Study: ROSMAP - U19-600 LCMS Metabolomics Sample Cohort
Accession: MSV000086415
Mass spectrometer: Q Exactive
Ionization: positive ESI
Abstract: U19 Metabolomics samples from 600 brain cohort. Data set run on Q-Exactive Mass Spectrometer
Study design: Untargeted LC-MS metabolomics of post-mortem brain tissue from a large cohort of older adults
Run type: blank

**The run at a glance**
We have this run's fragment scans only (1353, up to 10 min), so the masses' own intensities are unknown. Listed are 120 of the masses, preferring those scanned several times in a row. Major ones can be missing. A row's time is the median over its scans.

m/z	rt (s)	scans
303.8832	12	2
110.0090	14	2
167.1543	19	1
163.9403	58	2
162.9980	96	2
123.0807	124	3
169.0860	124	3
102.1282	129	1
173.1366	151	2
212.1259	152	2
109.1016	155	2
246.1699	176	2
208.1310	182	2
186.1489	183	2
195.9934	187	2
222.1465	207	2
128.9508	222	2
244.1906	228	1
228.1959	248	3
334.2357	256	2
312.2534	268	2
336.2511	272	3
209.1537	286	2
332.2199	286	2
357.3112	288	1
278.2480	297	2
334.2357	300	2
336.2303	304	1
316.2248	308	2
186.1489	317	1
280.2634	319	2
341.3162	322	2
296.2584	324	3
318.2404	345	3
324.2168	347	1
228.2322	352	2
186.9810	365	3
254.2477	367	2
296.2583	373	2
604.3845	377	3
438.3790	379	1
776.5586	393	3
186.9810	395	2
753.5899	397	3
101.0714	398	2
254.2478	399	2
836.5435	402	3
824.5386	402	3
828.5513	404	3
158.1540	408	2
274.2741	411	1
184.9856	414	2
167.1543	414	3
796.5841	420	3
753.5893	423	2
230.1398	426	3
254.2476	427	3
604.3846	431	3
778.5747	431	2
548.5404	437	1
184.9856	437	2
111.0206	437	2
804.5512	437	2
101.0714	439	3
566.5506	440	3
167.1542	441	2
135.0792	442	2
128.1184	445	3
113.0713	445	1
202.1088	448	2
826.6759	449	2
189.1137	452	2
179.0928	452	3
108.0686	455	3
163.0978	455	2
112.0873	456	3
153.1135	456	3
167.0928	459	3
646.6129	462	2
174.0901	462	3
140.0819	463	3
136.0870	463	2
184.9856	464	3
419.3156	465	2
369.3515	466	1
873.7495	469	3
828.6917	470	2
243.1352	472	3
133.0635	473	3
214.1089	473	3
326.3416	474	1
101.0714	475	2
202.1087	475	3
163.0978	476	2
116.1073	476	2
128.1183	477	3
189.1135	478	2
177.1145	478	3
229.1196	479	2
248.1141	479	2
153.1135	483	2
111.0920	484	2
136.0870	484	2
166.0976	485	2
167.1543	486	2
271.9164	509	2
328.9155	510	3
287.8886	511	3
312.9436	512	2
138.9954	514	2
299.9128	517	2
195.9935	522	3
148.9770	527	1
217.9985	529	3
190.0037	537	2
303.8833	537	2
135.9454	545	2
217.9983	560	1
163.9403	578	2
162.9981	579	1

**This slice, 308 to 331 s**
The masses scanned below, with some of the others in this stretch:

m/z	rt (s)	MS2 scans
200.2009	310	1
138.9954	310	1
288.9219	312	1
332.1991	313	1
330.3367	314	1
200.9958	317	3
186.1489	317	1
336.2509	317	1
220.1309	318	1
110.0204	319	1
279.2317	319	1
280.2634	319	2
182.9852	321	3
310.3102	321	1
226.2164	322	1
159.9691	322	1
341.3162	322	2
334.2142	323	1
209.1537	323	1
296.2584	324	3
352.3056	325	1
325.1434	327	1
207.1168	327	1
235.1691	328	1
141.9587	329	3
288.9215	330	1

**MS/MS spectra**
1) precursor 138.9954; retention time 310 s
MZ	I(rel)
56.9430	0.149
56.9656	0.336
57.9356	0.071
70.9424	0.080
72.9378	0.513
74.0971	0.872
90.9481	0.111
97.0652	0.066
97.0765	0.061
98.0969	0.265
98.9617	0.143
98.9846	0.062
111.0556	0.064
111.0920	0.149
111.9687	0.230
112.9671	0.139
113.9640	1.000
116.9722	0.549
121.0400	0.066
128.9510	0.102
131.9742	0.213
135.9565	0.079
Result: Reads as inorganic or metal-containing ion. Estimated probability 0.80.

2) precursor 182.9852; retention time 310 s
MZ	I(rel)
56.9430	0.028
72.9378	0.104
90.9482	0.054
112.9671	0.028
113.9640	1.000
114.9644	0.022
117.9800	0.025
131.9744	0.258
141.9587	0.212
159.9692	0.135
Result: Reads as inorganic or metal-containing ion. Estimated probability 0.80.

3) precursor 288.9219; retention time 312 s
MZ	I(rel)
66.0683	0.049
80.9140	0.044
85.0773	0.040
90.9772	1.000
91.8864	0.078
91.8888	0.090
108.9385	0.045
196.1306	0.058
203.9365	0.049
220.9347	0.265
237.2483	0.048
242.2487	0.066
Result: Reads as inorganic or metal-containing ion. Estimated probability 0.80.

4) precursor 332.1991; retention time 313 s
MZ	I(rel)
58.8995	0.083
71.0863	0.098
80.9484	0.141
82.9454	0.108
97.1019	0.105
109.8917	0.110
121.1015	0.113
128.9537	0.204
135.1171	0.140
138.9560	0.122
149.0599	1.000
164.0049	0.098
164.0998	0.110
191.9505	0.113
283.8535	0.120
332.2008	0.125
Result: Low-mass fragments fit 135.1171 C10H15+, 121.1015 C9H13+, 97.1019 C7H13+, 71.0863 C5H11+. No formula scored well. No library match.

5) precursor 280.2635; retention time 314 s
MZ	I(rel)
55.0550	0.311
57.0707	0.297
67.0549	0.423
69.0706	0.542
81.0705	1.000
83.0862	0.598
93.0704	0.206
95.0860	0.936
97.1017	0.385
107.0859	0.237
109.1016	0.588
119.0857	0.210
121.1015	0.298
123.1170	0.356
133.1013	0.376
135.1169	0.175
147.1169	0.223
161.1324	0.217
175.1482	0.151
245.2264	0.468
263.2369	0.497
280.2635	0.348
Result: Tentatively the lipid FA 18:2 amide (C18H33NO, [M+H]+). Estimated probability 0.66.
Peaks:
280.2635 C18H34NO+ (precursor)
263.2369 C18H31O+
245.2264 C18H29+
147.1169 C11H15+
135.1169 C10H15+
133.1013 C10H13+
123.1170 C9H15+
121.1015 C9H13+
119.0857 C9H11+
109.1016 C8H13+
107.0859 C8H11+
97.1017 C7H13+
95.0860 C7H11+
93.0704 C7H9+
83.0862 C6H11+
81.0705 C6H9+
69.0706 C5H9+
67.0549 C5H7+
57.0707 C4H9+
55.0550 C4H7+

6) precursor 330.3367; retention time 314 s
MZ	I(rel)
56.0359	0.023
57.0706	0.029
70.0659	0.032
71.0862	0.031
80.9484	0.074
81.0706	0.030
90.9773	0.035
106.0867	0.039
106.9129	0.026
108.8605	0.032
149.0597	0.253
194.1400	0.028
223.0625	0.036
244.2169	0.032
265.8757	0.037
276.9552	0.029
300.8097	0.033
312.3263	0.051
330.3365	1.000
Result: The ion is C20H44NO2+.

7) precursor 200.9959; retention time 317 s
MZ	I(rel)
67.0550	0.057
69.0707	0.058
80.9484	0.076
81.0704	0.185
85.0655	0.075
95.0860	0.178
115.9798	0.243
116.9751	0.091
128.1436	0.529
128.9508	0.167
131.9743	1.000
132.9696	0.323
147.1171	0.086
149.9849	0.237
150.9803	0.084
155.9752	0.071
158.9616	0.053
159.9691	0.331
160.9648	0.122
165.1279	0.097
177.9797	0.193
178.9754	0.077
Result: Reads as inorganic or metal-containing ion. Estimated probability 0.80.

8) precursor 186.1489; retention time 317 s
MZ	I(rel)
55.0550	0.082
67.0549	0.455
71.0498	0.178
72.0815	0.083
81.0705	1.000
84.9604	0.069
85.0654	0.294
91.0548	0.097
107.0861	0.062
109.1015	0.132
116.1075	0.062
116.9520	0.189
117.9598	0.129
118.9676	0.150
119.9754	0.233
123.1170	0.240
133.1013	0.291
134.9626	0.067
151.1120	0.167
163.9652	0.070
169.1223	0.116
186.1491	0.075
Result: C10H20NO2+; most likely C10H16O2 as [M+NH4]+. No structure assigned. Estimated probability 0.78.
Peaks:
186.1491 C10H20NO2+ (precursor)
169.1223 C10H17O2+
151.1120 C10H15O+
133.1013 C10H13+
123.1170 C9H15+
109.1015 C8H13+
107.0861 C8H11+
91.0548 C7H7+
85.0654 C5H9O+
81.0705 C6H9+
71.0498 C4H7O+
67.0549 C5H7+
55.0550 C4H7+

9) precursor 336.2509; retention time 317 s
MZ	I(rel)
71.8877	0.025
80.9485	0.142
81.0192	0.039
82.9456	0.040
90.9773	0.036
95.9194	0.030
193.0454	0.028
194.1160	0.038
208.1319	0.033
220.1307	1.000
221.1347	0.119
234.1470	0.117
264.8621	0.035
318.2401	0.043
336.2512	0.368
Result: C18H35NNaO3+; most likely C18H35NO3 as [M+Na]+. No structure assigned. A better scan would help confirm this. Estimated probability 0.77.
Peaks:
336.2512 C18H35NNaO3+ (precursor)
318.2401 C18H33NNaO2+
234.1470 C12H21NNaO2+
220.1307 C11H19NNaO2+

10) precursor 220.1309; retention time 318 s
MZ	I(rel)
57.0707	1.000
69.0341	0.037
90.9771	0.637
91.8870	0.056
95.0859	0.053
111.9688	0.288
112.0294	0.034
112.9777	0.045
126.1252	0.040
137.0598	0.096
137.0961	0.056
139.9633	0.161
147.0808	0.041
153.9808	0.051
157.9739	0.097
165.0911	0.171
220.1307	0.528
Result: Reads as inorganic or metal-containing ion. A better scan would help confirm this. Estimated probability 0.78.

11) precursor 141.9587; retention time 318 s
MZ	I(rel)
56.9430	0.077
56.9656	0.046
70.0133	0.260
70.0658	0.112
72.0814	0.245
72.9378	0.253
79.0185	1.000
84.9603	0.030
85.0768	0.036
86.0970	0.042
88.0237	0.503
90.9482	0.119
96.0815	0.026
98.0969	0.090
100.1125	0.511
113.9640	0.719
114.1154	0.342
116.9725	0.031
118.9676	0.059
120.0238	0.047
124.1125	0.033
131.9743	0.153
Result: Probably not a sample metabolite as such: iron adduct ion, FeC3H4NO2+. A better scan would help confirm this. Estimated probability 0.95.

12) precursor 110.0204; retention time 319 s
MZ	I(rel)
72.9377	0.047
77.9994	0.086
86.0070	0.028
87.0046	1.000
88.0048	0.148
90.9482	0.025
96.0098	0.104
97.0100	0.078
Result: Reads as inorganic or metal-containing ion. A better scan would help confirm this. Estimated probability 0.89.

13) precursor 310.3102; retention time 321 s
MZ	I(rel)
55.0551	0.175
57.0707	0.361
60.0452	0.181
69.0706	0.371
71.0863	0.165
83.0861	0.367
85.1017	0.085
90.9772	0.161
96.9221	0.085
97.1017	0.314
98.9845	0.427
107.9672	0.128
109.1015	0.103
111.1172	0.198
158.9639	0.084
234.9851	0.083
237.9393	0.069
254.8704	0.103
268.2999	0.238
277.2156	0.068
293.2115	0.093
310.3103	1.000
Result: The ion is C20H40NO+. A better scan would help confirm this. Estimated probability 0.96.
Peaks:
310.3103 C20H40NO+ (precursor)
268.2999 C18H38N+
111.1172 C8H15+
109.1015 C8H13+
97.1017 C7H13+
85.1017 C6H13+
83.0861 C6H11+
71.0863 C5H11+
69.0706 C5H9+
60.0452 C2H6NO+
57.0707 C4H9+
55.0551 C4H7+

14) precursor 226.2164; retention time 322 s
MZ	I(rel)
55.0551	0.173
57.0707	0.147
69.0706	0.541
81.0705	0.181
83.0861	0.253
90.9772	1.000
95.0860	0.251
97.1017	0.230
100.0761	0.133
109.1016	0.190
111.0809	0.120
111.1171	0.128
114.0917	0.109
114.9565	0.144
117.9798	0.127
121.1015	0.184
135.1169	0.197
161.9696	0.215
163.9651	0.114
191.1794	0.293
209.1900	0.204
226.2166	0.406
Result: The ion is C14H28NO+. Estimated probability 0.99.
Peaks:
226.2166 C14H28NO+ (precursor)
209.1900 C14H25O+
191.1794 C14H23+
121.1015 C9H13+
114.0917 C6H12NO+
111.1171 C8H15+
111.0809 C7H11O+
109.1016 C8H13+
100.0761 C5H10NO+
97.1017 C7H13+
95.0860 C7H11+
83.0861 C6H11+
81.0705 C6H9+
69.0706 C5H9+
57.0707 C4H9+
55.0551 C4H7+

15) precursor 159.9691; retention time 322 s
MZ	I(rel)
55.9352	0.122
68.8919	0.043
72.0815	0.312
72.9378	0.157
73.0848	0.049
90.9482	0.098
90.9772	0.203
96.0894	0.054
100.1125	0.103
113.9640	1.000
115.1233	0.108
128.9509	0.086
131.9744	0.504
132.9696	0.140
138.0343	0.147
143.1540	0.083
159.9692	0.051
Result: Reads as inorganic or metal-containing ion. Estimated probability 0.80.

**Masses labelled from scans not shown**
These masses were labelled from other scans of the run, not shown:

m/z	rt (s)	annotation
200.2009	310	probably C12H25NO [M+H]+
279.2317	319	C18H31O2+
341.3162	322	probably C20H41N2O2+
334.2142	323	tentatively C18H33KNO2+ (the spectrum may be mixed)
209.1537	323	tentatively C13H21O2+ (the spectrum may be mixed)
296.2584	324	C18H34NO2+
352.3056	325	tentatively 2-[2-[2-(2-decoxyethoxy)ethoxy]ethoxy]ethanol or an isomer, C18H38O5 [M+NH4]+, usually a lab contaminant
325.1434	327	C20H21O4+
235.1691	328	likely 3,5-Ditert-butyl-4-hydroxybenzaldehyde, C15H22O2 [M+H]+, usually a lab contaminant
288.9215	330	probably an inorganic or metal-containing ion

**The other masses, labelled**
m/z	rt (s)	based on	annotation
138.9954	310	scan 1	probably an inorganic or metal-containing ion
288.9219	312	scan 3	probably an inorganic or metal-containing ion
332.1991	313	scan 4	not assigned
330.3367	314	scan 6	probably C20H44NO2+
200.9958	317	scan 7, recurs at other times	probably an inorganic or metal-containing ion (perhaps background, or a peak's tail)
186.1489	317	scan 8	probably C10H16O2 [M+NH4]+
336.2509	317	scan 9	probably C18H35NO3 [M+Na]+
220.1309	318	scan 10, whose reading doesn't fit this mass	not assigned
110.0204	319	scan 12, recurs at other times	probably an inorganic or metal-containing ion (perhaps background, or a peak's tail)
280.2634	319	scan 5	tentatively FA 18:2 amide, C18H33NO [M+H]+
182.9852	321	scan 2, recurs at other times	probably an inorganic or metal-containing ion (perhaps background, or a peak's tail)
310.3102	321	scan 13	probably C20H40NO+
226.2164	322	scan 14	C14H28NO+
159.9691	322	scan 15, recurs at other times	probably an inorganic or metal-containing ion (perhaps background, or a peak's tail)
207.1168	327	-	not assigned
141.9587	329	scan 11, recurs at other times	probably an iron adduct ion (perhaps background, or a peak's tail)